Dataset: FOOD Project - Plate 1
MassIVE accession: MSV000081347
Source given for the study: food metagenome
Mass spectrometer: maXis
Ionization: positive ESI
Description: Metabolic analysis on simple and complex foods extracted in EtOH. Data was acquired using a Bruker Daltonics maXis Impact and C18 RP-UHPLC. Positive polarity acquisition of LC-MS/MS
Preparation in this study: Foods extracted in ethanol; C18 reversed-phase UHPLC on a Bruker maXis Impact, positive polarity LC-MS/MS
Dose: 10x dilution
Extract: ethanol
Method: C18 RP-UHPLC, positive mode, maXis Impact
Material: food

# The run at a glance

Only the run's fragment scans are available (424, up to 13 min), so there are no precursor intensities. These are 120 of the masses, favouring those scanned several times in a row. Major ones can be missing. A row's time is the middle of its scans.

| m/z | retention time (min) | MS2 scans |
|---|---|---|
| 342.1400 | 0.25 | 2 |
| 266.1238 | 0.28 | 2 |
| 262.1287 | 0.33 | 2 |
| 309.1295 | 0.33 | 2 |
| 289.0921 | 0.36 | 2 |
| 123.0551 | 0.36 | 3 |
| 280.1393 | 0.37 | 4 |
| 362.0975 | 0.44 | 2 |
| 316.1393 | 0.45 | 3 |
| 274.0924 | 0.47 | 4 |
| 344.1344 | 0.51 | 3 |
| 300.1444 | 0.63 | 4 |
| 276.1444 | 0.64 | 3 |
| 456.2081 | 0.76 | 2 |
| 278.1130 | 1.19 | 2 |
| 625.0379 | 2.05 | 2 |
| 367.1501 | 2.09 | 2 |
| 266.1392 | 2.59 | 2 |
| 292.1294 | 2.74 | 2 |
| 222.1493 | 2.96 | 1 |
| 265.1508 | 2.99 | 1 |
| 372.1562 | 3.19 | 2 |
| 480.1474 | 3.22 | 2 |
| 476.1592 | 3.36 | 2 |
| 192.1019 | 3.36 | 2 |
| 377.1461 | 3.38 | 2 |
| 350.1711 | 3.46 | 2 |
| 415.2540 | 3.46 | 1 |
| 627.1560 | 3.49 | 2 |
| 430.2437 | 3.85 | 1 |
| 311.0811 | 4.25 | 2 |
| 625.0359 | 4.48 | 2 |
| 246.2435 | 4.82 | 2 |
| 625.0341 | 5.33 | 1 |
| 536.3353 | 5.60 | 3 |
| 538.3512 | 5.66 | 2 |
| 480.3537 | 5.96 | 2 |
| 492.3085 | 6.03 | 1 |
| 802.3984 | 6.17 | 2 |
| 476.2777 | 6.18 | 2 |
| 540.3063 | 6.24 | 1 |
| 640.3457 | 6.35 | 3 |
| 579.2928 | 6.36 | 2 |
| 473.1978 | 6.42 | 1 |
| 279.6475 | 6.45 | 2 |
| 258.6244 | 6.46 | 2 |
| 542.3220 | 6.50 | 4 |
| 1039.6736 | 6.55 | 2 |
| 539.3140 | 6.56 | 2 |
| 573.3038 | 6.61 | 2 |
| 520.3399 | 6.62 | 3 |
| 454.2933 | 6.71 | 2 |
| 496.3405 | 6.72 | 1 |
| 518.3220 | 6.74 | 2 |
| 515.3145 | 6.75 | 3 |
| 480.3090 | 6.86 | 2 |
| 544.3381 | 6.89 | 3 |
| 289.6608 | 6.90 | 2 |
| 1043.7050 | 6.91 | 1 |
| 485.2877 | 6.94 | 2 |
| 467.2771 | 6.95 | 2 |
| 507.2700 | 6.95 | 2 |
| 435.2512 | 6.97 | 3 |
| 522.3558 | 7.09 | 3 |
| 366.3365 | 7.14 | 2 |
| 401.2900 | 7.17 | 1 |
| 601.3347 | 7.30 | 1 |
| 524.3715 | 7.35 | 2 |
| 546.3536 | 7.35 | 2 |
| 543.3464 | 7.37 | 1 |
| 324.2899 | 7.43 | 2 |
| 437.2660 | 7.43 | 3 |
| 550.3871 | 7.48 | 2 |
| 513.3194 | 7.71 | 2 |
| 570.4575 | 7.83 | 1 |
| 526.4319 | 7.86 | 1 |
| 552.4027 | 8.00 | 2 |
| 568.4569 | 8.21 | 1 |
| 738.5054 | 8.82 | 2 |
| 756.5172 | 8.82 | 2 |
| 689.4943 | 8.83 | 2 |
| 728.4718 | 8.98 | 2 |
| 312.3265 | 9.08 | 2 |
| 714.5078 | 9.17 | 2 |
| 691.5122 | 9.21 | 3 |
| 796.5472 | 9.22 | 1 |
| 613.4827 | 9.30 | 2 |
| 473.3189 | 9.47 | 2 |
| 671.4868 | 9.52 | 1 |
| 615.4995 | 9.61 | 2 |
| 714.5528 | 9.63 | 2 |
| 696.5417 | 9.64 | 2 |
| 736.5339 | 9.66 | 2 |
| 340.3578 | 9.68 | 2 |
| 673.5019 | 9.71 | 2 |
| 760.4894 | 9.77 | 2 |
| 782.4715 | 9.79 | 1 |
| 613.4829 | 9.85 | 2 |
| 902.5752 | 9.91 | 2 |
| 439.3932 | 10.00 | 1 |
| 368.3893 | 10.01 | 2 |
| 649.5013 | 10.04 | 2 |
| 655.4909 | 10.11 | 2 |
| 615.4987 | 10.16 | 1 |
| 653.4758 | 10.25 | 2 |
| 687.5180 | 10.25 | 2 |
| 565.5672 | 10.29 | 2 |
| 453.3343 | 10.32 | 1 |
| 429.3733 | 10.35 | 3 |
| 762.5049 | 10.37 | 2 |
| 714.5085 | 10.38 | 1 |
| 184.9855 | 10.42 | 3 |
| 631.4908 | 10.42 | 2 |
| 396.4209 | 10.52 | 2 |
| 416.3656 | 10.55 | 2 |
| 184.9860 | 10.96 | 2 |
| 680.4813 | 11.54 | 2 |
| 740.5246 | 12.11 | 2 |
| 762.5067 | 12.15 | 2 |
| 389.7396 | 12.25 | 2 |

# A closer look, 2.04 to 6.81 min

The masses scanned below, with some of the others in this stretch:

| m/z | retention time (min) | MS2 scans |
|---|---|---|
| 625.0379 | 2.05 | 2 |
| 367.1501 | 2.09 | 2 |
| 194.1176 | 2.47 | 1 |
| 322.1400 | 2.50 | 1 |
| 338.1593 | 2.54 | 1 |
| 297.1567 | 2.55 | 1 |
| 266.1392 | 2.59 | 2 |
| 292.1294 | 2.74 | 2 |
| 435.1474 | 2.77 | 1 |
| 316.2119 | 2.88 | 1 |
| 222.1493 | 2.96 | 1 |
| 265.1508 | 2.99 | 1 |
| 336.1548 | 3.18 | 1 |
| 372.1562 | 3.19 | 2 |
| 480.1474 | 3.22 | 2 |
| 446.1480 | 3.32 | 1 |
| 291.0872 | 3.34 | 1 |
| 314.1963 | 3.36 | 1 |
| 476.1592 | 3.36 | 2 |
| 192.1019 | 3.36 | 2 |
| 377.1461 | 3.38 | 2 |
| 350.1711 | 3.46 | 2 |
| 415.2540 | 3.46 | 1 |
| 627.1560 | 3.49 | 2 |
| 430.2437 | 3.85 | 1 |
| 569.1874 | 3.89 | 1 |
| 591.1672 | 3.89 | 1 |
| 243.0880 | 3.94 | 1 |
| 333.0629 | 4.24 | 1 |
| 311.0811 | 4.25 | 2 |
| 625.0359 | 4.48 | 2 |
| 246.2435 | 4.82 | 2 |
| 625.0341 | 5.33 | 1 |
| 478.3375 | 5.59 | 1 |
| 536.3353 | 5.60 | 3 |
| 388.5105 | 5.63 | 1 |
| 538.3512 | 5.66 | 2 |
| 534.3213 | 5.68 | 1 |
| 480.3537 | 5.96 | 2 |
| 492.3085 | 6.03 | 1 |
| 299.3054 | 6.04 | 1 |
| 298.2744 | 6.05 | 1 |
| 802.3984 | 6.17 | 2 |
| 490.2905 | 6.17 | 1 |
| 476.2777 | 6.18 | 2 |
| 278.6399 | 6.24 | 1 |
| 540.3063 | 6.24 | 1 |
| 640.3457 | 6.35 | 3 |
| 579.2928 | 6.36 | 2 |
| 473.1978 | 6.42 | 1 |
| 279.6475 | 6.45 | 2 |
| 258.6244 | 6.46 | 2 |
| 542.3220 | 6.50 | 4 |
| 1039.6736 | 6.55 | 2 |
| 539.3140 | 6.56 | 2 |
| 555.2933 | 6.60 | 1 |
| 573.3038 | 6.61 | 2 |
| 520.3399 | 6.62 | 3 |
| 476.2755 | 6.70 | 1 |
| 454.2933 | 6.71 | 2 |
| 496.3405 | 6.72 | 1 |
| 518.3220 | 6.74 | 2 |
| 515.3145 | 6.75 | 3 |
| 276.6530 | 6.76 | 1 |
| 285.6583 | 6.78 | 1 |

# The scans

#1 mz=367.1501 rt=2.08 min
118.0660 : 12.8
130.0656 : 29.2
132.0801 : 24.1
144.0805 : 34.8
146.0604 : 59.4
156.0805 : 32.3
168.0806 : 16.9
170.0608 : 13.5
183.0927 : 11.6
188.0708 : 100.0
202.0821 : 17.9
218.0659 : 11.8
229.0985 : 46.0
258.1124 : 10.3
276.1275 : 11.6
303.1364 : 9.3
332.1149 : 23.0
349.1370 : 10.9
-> 1-beta-D-Glucopyranosyl-L-tryptophan, NC(Cc1cn(C2OC(CO)C(O)C(O)C2O)c2ccccc12)C(=O)O or a close isomer (C17H22N2O7, [M+H]+).
Assigned peaks: m/z 258.1124 C15H16NO3+ | m/z 218.0659 C8H12NO6+ | m/z 188.0708 C11H10NO2+ | m/z 170.0608 C11H8NO+ | m/z 168.0806 C12H10N+ | m/z 156.0805 C11H10N+ | m/z 146.0604 C9H8NO+ | m/z 144.0805 C10H10N+ | m/z 132.0801 C9H10N+ | m/z 130.0656 C9H8N+ | m/z 118.0660 C8H8N+
Possible structures for C17H22N2O7 [M+H]+ (probability): 1-beta-D-Glucopyranosyl-L-tryptophan, NC(Cc1cn(C2OC(CO)C(O)C(O)C2O)c2ccccc12)C(=O)O (35%) | Tryptophan 2-C-mannoside, NC(Cc1c(C2OC(CO)C(O)C(O)C2O)[nH]c2ccccc12)C(=O)O (9%) | not listed (56%)

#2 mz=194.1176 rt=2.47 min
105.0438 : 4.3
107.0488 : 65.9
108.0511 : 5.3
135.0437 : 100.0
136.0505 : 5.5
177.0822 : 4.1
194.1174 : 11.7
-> The ion is C11H16NO2+.
Assigned peaks: m/z 194.1174 precursor | m/z 135.0437 C8H7O2+ (C3H9N lost) | m/z 107.0488 C7H7O+ (C4H9NO lost)
Possible structures (probability): (4-carboxyphenyl)methyl-trimethylazanium, C[N+](C)(C)Cc1ccc(C(=O)O)cc1 as [M]+ (14%) | 2-phenyl-2-(trimethylazaniumyl)acetate, C[N+](C)(C)C(C(=O)[O-])c1ccccc1 as [M+H]+ (3%) | C[N+](C)(C)CC(=O)c1ccc(O)cc1 as [M]+ (in silico) (3%) | not listed (80%)

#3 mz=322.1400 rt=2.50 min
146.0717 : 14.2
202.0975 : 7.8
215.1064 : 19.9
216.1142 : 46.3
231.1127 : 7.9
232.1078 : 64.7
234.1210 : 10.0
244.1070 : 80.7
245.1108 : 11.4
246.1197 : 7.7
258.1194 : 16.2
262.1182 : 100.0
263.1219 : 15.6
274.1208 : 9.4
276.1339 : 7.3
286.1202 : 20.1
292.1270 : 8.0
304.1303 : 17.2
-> C15H20N3O5+; most likely C15H19N3O5 as [M+H]+. No structure assigned.
Assigned peaks: m/z 276.1339 C14H18N3O3+ (CH2O2 lost) | m/z 262.1182 C13H16N3O3+ (C2H4O2 lost) | m/z 244.1070 C13H14N3O2+ (C2H6O3 lost) | m/z 232.1078 C12H14N3O2+ (C3H6O3 lost) | m/z 231.1127 C13H15N2O2+ (C2H5NO3 lost) | m/z 216.1142 C14H16O2+• | m/z 215.1064 C14H15O2+ | m/z 202.0975 C11H12N3O+ | m/z 146.0717 C8H8N3+

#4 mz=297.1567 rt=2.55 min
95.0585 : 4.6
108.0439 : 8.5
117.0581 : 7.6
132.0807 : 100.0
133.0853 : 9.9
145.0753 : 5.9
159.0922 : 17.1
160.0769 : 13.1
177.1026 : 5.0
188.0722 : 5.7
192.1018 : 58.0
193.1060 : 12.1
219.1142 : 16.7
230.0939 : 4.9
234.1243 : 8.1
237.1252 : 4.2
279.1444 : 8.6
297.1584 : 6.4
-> Best ion formula, uncertain: C13H21N4O4+.
Assigned peaks: m/z 297.1584 precursor | m/z 279.1444 C13H19N4O3+ (H2O lost) | m/z 234.1243 C12H16N3O2+ (CH5NO2 lost) | m/z 192.1018 C11H14NO2+ | m/z 177.1026 C10H13N2O+ | m/z 159.0922 C10H11N2+ | m/z 145.0753 C9H9N2+ | m/z 132.0807 C9H10N+ | m/z 108.0439 C6H6NO+
Possible structures for C13H20N4O4 [M+H]+ (probability): COC(=O)C(CCCNC(=N)N)n1c(C=O)ccc1CO (in silico) (15%) | not listed (85%)

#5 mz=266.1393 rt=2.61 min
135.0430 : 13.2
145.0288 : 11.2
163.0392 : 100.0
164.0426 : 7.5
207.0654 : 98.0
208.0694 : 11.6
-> Likely Caffeoylcholine, C[N+](C)(C)CCOC(=O)C=Cc1ccc(O)c(O)c1 or a close isomer (C14H20NO4, [M]+).
Assigned peaks: m/z 207.0654 C11H11O4+ (C3H9N lost) | m/z 163.0392 C9H7O3+ | m/z 145.0288 C9H5O2+ | m/z 135.0430 C8H7O2+
Possible structures for C14H20NO4 [M]+ (probability): Caffeoylcholine, C[N+](C)(C)CCOC(=O)C=Cc1ccc(O)c(O)c1 (35%) | not listed (65%)

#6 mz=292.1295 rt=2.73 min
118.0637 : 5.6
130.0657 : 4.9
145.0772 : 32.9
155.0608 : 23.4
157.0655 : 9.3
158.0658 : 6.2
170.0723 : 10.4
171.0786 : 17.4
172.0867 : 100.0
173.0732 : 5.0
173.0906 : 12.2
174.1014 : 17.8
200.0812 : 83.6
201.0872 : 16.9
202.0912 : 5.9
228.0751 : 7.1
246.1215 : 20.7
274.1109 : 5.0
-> C14H18N3O4+; most likely C14H17N3O4 as [M+H]+. No structure assigned.
Assigned peaks: m/z 200.0812 C11H10N3O+ (C3H8O3 lost) | m/z 172.0867 C10H10N3+ | m/z 171.0786 C10H9N3+• | m/z 170.0723 C12H10O+• | m/z 157.0655 C11H9O+ | m/z 155.0608 C10H7N2+ | m/z 130.0657 C9H8N+

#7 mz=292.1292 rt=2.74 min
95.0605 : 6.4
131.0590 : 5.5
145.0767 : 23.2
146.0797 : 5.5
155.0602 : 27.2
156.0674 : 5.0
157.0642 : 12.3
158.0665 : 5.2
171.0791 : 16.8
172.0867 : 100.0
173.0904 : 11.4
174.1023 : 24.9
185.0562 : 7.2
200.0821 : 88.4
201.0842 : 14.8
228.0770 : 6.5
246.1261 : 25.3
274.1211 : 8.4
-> C14H18N3O4+; most likely C14H17N3O4 as [M+H]+. No structure assigned.
Assigned peaks: m/z 228.0770 C12H10N3O2+ | m/z 200.0821 C11H10N3O+ (C3H8O3 lost) | m/z 185.0562 C7H9N2O4+ | m/z 174.1023 C10H12N3+ | m/z 172.0867 C10H10N3+ | m/z 171.0791 C10H9N3+• | m/z 157.0642 C11H9O+ | m/z 155.0602 C10H7N2+ | m/z 145.0767 C9H9N2+ | m/z 95.0605 C5H7N2+

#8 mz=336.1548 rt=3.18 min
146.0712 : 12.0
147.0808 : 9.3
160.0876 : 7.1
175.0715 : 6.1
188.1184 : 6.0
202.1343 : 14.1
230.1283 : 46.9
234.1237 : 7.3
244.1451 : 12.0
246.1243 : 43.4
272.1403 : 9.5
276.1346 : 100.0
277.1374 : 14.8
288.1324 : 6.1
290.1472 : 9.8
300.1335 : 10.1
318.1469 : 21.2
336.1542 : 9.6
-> Tentative formulas, best first: C16H22N3O5+, score 0.31. Precursor loses 2 H2O to 300.1335. Small ions: 146.0712 C8H8N3+.

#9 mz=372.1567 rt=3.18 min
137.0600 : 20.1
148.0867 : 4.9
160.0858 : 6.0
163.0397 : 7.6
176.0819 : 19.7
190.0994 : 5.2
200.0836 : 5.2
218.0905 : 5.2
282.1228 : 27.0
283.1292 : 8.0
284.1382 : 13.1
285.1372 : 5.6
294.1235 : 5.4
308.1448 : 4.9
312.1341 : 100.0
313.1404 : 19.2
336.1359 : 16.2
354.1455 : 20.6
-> C19H22N3O5+; most likely C19H21N3O5 as [M+H]+. No structure assigned.
Assigned peaks: m/z 354.1455 C19H20N3O4+ (H2O lost) | m/z 312.1341 C17H18N3O3+ (C2H4O2 lost) | m/z 294.1235 C17H16N3O2+ (C2H6O3 lost) | m/z 284.1382 C16H18N3O2+ (C3H4O3 lost) | m/z 283.1292 C13H19N2O5+ (C6H3N lost) | m/z 282.1228 C16H16N3O2+ (C3H6O3 lost) | m/z 176.0819 C9H10N3O+ | m/z 163.0397 C9H7O3+ | m/z 160.0858 C9H10N3+ | m/z 148.0867 C8H10N3+ | m/z 137.0600 C8H9O2+

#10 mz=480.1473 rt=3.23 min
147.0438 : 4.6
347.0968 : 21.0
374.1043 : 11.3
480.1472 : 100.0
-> Likely amygdalin, N#CC(OC1OC(COC2OC(CO)C(O)C(O)C2O)C(O)C(O)C1O)c1ccccc1 or a close isomer (C20H27NO11, [M+Na]+). This scan alone may not settle the call.
Assigned peaks: m/z 480.1472 precursor | m/z 374.1043 C13H21NNaO10+ | m/z 347.0968 C14H19O10+ | m/z 147.0438 C9H7O2+
Possible structures for C20H27NO11 [M+Na]+ (probability): amygdalin, N#CC(OC1OC(COC2OC(CO)C(O)C(O)C2O)C(O)C(O)C1O)c1ccccc1 (11%) | not listed (89%)

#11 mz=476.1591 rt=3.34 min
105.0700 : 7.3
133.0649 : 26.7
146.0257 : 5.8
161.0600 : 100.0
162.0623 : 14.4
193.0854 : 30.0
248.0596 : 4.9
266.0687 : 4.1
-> Best ion formula, uncertain: C20H30NO10S+.
Assigned peaks: m/z 266.0687 C9H16NO6S+ | m/z 193.0854 C11H13O3+ | m/z 161.0600 C10H9O2+ | m/z 133.0649 C9H9O+ | m/z 105.0700 C8H9+

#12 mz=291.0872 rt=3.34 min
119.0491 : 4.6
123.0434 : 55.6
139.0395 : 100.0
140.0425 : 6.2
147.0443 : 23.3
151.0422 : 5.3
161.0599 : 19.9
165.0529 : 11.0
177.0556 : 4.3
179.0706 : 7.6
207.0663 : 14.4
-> Likely epicatechin, Oc1cc(O)c2c(c1)OC(c1ccc(O)c(O)c1)C(O)C2 (C15H14O6, [M+H]+). Class: Flavonoids.
Assigned peaks: m/z 179.0706 C10H11O3+ | m/z 161.0599 C10H9O2+ | m/z 147.0443 C9H7O2+ | m/z 139.0395 C7H7O3+ | m/z 123.0434 C7H7O2+ | m/z 119.0491 C8H7O+
Possible structures for C15H14O6 [M+H]+ (probability): epicatechin, Oc1cc(O)c2c(c1)OC(c1ccc(O)c(O)c1)C(O)C2 (72%) | not listed (28%)

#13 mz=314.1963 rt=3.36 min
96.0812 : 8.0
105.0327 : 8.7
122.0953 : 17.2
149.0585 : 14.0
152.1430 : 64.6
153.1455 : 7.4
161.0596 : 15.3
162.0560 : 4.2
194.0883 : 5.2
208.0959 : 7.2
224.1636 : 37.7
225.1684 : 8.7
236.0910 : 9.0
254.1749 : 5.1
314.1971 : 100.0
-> Precursor loses C6H10O5 to 152.1430. Small ions: 152.1430 C10H18N+.

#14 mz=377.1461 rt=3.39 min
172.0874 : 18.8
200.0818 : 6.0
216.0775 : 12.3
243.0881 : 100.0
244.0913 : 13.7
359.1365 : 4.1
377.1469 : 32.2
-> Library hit: Riboflavin; C17H20N4O6; [M+H]+; Cc1cc2nc3c(=O)[nH]c(=O)nc-3n(CC(O)C(O)C(O)CO)c2cc1C.
Assigned peaks: m/z 377.1469 precursor | m/z 243.0881 C12H11N4O2+ from *n1c2nc(=O)[nH]c(=O)c-2nc2cc(C)c(C)cc21 | m/z 200.0818 C11H10N3O+ | m/z 172.0874 C10H10N3+

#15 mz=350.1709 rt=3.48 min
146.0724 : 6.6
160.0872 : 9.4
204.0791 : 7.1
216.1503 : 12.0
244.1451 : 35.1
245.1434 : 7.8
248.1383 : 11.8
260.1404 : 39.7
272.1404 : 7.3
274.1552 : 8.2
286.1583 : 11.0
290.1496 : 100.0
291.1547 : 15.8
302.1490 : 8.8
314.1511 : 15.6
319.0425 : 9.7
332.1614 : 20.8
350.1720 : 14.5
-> C17H24N3O5+; most likely C17H23N3O5 as [M+H]+. No structure assigned.
Assigned peaks: m/z 350.1720 precursor | m/z 302.1490 C16H20N3O3+ (CH4O2 lost) | m/z 290.1496 C15H20N3O3+ (C2H4O2 lost) | m/z 274.1552 C15H20N3O2+ (C2H4O3 lost) | m/z 260.1404 C16H20O3+• | m/z 248.1383 C13H18N3O2+ | m/z 244.1451 C14H18N3O+ | m/z 216.1503 C15H20O+• | m/z 160.0872 C9H10N3+

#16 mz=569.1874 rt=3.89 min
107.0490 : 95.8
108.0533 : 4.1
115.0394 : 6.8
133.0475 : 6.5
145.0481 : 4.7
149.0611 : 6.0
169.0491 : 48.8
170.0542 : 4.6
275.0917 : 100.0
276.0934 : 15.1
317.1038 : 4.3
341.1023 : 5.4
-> C26H33O14+; most likely C26H32O14 as [M+H]+. No structure assigned. Class: Flavonoids.
Assigned peaks: m/z 341.1023 C19H17O6+ | m/z 275.0917 C15H15O5+ | m/z 169.0491 C8H9O4+ | m/z 115.0394 C5H7O3+ | m/z 107.0490 C7H7O+

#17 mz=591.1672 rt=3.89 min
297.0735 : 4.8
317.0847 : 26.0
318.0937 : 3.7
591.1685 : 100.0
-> Elutes with scan 16, and together they fit one molecule, C26H32O14, as [M+H]+ there and [M+Na]+ here. [M+Na]+ of C26H32O14; a weak lead is O=C(CCc1ccc(O)cc1)c1c(O)cc(O)cc1OC1OC(CO)C(O)C(O)C1OC1OCC(O)C(O)C1O or something close to it. Class: Flavonoids. Another ion of the same compound would help confirm this.
Assigned peaks: m/z 591.1685 precursor | m/z 318.0937 C13H18O9+• | m/z 317.0847 C11H18NaO9+ | m/z 297.0735 C15H14NaO5+

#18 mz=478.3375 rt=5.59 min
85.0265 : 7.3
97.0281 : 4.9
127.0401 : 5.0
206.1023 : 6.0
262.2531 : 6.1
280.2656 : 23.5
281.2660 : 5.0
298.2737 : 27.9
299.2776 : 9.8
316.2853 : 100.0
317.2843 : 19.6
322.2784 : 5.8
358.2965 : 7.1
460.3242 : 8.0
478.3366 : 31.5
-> C24H48NO8+; most likely C24H47NO8 as [M+H]+. No structure assigned.

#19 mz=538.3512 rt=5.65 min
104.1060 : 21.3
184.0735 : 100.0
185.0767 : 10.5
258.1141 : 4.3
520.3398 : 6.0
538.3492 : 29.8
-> C26H53NO8P+; most likely C26H52NO8P as [M+H]+. No structure assigned.
Assigned peaks: m/z 538.3492 precursor | m/z 520.3398 C26H51NO7P+ (H2O lost) | m/z 184.0735 C5H15NO4P+ | m/z 104.1060 C5H14NO+

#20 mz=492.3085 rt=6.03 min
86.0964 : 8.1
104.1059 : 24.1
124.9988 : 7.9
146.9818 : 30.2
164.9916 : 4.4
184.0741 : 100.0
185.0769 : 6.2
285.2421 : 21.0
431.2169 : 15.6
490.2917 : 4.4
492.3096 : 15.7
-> C24H47NO7P+; most likely C24H46NO7P as [M+H]+. No structure assigned. This scan alone may not settle the call.
Assigned peaks: m/z 492.3096 precursor | m/z 285.2421 C17H33O3+ | m/z 184.0741 C5H15NO4P+ | m/z 124.9988 C2H6O4P+ | m/z 104.1059 C5H14NO+ | m/z 86.0964 C5H12N+

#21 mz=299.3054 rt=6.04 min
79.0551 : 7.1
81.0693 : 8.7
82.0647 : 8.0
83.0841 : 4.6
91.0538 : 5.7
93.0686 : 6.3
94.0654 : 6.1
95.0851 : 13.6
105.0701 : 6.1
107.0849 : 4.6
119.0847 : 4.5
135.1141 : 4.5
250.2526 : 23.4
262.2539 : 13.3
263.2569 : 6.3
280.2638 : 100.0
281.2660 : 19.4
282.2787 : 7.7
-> Tentative formulas, best first: C18H39N2O+, score 0.37. Small ions: 95.0851 C7H11+, 94.0654 C6H8N+, 91.0538 C7H7+, 82.0647 C5H8N+, 81.0693 C6H9+.

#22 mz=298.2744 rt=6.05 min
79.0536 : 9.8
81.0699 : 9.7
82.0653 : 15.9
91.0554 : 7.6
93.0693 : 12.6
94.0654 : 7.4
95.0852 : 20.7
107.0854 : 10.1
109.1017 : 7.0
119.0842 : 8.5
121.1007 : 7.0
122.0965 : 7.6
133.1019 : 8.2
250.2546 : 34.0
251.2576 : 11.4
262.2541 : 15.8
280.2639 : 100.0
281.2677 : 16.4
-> C18H36NO2+; most likely C18H35NO2 as [M+H]+. No structure assigned.
Assigned peaks: m/z 280.2639 C18H34NO+ (H2O lost) | m/z 133.1019 C10H13+ | m/z 122.0965 C8H12N+ | m/z 121.1007 C9H13+ | m/z 109.1017 C8H13+ | m/z 107.0854 C8H11+ | m/z 95.0852 C7H11+ | m/z 94.0654 C6H8N+ | m/z 93.0693 C7H9+ | m/z 82.0653 C5H8N+ | m/z 81.0699 C6H9+ | m/z 79.0536 C6H7+

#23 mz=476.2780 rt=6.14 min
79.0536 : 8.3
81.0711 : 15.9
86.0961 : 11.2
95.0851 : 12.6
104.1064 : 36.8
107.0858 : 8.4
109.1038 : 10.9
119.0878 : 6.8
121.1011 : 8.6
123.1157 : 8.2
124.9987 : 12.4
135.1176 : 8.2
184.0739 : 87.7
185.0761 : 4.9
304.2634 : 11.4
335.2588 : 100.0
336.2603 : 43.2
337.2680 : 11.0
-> The ion is C23H43NO7P+. Class: Glycerophospholipids.
Assigned peaks: m/z 304.2634 C20H34NO+ | m/z 184.0739 C5H15NO4P+ | m/z 135.1176 C10H15+ | m/z 124.9987 C2H6O4P+ | m/z 123.1157 C9H15+ | m/z 121.1011 C9H13+ | m/z 107.0858 C8H11+ | m/z 104.1064 C5H14NO+ | m/z 95.0851 C7H11+ | m/z 86.0961 C5H12N+ | m/z 79.0536 C6H7+

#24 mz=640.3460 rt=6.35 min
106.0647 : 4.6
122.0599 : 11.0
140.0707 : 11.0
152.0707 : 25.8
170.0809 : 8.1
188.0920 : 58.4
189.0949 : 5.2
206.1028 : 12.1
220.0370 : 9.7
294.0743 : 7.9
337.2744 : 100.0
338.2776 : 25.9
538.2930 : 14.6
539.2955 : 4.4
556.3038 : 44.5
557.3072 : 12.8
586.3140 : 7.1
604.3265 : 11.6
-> C29H55NO12P+; most likely C29H54NO12P as [M+H]+. No structure assigned. Class: Glycerophospholipids.
Assigned peaks: m/z 586.3140 C29H49NO9P+ (3 H2O lost) | m/z 556.3038 C28H47NO8P+ | m/z 538.2930 C28H45NO7P+ | m/z 294.0743 C10H17NO7P+ | m/z 220.0370 C7H11NO5P+ | m/z 206.1028 C8H16NO5+ | m/z 188.0920 C8H14NO4+ | m/z 170.0809 C8H12NO3+ | m/z 152.0707 C8H10NO2+ | m/z 140.0707 C7H10NO2+ | m/z 122.0599 C7H8NO+ | m/z 106.0647 C7H8N+
Possible structures for C29H54NO12P [M+H]+ (probability): CCCCCC=CCC=CCCCCCCCC(=O)OCC(O)COP(=O)(O)OCCNCC1(O)OCC(O)C(O)C1O (44%) | CCCCCC=CCC=CCCCCCCCC(=O)OC(CO)COP(=O)(O)OCCNCC1(O)OCC(O)C(O)C1O (27%) | Hexosyl LPE 18:2, CCCCCC=CCC=CCCCCCCCC(=O)OC(CO)COP(=O)(O)OCCNC1OC(CO)C(O)C(O)C1O (6%) | not listed (23%)

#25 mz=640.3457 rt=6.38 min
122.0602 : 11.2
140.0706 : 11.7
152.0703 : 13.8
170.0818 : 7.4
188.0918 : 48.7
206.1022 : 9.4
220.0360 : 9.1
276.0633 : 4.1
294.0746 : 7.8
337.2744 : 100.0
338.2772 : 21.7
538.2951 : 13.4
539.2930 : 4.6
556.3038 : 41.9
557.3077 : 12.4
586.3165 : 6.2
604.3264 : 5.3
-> C29H55NO12P+; most likely C29H54NO12P as [M+H]+. No structure assigned. Class: Glycerophospholipids.
Assigned peaks: m/z 556.3038 C28H47NO8P+ | m/z 276.0633 C10H15NO6P+ | m/z 220.0360 C7H11NO5P+ | m/z 206.1022 C8H16NO5+ | m/z 188.0918 C8H14NO4+ | m/z 170.0818 C8H12NO3+ | m/z 152.0703 C8H10NO2+ | m/z 140.0706 C7H10NO2+ | m/z 122.0602 C7H8NO+
Possible structures for C29H54NO12P [M+H]+ (probability): CCCCCC=CCC=CCCCCCCCC(=O)OCC(O)COP(=O)(O)OCCNCC1(O)OCC(O)C(O)C1O (44%) | CCCCCC=CCC=CCCCCCCCC(=O)OC(CO)COP(=O)(O)OCCNCC1(O)OCC(O)C(O)C1O (27%) | Hexosyl LPE 18:2, CCCCCC=CCC=CCCCCCCCC(=O)OC(CO)COP(=O)(O)OCCNC1OC(CO)C(O)C(O)C1O (6%) | not listed (23%)

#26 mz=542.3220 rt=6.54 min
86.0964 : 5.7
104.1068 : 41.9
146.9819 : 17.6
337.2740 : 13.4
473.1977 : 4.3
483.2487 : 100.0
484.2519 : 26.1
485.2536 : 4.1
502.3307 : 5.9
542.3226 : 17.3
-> C26H50NNaO7P+; most likely C26H50NO7P as [M+Na]+. No structure assigned. Class: Glycerophospholipids.
Assigned peaks: m/z 483.2487 C23H41NaO7P+ (C3H9N lost) | m/z 337.2740 C21H37O3+ | m/z 146.9819 C2H5NaO4P+ | m/z 104.1068 C5H14NO+ | m/z 86.0964 C5H12N+

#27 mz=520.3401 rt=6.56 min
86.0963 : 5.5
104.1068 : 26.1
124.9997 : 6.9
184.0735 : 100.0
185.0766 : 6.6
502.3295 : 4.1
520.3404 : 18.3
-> Lipid: LPC 18:2 (C26H50NO7P, [M+H]+).
Assigned peaks: m/z 520.3404 precursor | m/z 502.3295 C26H49NO6P+ (H2O lost) | m/z 184.0735 C5H15NO4P+ | m/z 124.9997 C2H6O4P+ | m/z 104.1068 C5H14NO+ | m/z 86.0963 C5H12N+

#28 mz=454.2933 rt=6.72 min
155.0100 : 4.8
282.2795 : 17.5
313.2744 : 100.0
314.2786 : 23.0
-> Fragments are those of a lysophosphatidylethanolamine. Mass fits LPE 16:0, C21H44NO7P, as [M+H]+. The spectrum gives chain length, not branching or attachment site.
Assigned peaks: m/z 282.2795 C18H36NO+ | m/z 155.0100 C3H8O5P+

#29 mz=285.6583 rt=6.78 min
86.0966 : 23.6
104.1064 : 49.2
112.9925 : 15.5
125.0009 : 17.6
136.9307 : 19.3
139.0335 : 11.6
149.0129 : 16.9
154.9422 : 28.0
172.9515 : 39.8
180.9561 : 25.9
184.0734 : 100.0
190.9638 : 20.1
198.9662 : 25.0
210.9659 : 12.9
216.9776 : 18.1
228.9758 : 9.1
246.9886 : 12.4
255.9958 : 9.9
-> Unassigned.

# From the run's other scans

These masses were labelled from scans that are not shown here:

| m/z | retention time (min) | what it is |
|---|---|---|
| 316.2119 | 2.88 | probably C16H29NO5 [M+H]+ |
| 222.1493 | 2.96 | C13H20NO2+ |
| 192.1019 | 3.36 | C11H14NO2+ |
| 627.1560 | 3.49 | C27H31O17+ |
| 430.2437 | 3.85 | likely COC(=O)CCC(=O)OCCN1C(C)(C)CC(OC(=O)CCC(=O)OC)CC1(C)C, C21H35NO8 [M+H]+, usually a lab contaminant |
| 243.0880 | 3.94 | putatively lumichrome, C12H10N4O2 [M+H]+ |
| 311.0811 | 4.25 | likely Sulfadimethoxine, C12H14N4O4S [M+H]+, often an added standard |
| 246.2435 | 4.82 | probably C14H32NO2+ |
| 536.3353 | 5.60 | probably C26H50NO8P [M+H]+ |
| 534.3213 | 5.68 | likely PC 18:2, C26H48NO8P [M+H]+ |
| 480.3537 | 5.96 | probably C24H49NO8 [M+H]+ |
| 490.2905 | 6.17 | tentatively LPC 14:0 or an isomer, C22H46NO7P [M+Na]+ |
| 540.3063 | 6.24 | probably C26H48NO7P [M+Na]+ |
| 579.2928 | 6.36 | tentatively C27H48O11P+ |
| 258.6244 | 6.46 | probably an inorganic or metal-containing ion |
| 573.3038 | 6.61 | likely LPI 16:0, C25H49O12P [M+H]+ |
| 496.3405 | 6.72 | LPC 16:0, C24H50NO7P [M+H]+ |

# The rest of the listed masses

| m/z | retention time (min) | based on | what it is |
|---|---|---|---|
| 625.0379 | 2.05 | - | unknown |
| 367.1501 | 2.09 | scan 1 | 1-beta-D-Glucopyranosyl-L-tryptophan or an isomer, C17H22N2O7 [M+H]+ |
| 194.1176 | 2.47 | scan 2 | C11H16NO2+ |
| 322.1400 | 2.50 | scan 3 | probably C15H19N3O5 [M+H]+ |
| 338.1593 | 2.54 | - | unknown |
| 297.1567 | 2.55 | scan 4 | tentatively C13H21N4O4+ |
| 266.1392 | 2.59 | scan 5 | likely Caffeoylcholine or an isomer, C14H20NO4 [M]+ |
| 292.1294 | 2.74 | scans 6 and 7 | probably C14H17N3O4 [M+H]+ |
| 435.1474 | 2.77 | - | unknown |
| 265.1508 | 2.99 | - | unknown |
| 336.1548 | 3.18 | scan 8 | unknown |
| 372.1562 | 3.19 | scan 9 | probably C19H21N3O5 [M+H]+ |
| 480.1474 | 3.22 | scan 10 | likely amygdalin or an isomer, C20H27NO11 [M+Na]+ |
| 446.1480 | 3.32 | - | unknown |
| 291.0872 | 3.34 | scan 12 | likely epicatechin, C15H14O6 [M+H]+ |
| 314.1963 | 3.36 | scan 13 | unknown |
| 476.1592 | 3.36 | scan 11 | tentatively C20H30NO10S+ |
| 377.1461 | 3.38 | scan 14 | putatively Riboflavin, C17H20N4O6 [M+H]+ |
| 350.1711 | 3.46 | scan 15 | probably C17H23N3O5 [M+H]+ |
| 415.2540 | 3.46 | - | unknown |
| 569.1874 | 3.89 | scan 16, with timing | probably [M+H]+ of the molecule that gives 591.1672 (C26H32O14) |
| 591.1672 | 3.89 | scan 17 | tentatively O=C(CCc1ccc(O)cc1)c1c(O)cc(O)cc1OC1OC(CO)C(O)C(O)C1OC1OCC(O)C(O)C1O or an isomer, C26H32O14 [M+Na]+ |
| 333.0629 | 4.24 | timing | probably [M+Na]+ of the molecule that gives 311.0811 (likely Sulfadimethoxine), often an added standard |
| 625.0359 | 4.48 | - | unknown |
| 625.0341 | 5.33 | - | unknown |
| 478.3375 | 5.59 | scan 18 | probably C24H47NO8 [M+H]+ |
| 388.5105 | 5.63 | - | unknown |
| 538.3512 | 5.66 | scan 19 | probably C26H52NO8P [M+H]+ |
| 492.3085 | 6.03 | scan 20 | probably C24H46NO7P [M+H]+ |
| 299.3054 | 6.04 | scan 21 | unknown |
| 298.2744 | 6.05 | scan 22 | probably C18H35NO2 [M+H]+ |
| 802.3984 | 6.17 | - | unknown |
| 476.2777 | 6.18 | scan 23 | C23H43NO7P+ |
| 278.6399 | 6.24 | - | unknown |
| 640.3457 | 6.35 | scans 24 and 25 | probably C29H54NO12P [M+H]+ |
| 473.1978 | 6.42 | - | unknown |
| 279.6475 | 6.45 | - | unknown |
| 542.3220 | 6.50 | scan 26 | probably C26H50NO7P [M+Na]+ |
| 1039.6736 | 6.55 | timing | probably [2M+H]+ of the molecule that gives 520.3399 (LPC 18:2) |
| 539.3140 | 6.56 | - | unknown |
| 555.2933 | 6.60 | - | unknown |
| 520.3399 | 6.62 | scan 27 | LPC 18:2, C26H50NO7P [M+H]+ |
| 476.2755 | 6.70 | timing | probably [M+Na]+ of the molecule that gives 454.2933 (LPE 16:0) |
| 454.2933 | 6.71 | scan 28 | LPE 16:0, C21H44NO7P [M+H]+ |
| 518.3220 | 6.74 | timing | probably [M+Na]+ of the molecule that gives 496.3405 (LPC 16:0) |
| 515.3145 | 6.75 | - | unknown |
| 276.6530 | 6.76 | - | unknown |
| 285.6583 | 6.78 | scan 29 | unknown |

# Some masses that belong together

- At 3.89 min, 2 masses probably come from one molecule, tentatively O=C(CCc1ccc(O)cc1)c1c(O)cc(O)cc1OC1OC(CO)C(O)C(O)C1OC1OCC(O)C(O)C1O or an isomer (C26H32O14): 591.1672 [M+Na]+ and 569.1874 [M+H]+.
- At 4.25 min, 2 masses probably come from one molecule, likely Sulfadimethoxine (C12H14N4O4S), often an added standard: 311.0811 [M+H]+ and 333.0629 [M+Na]+.
- At 6.62 min, 2 masses probably come from one molecule, LPC 18:2 (C26H50NO7P): 520.3399 [M+H]+ and 1039.6736 [2M+H]+.
- At 6.71 min, 2 masses probably come from one molecule, LPE 16:0 (C21H44NO7P): 454.2933 [M+H]+ and 476.2755 [M+Na]+.
- At 6.72 min, 2 masses probably come from one molecule, LPC 16:0 (C24H50NO7P): 496.3405 [M+H]+ and 518.3220 [M+Na]+.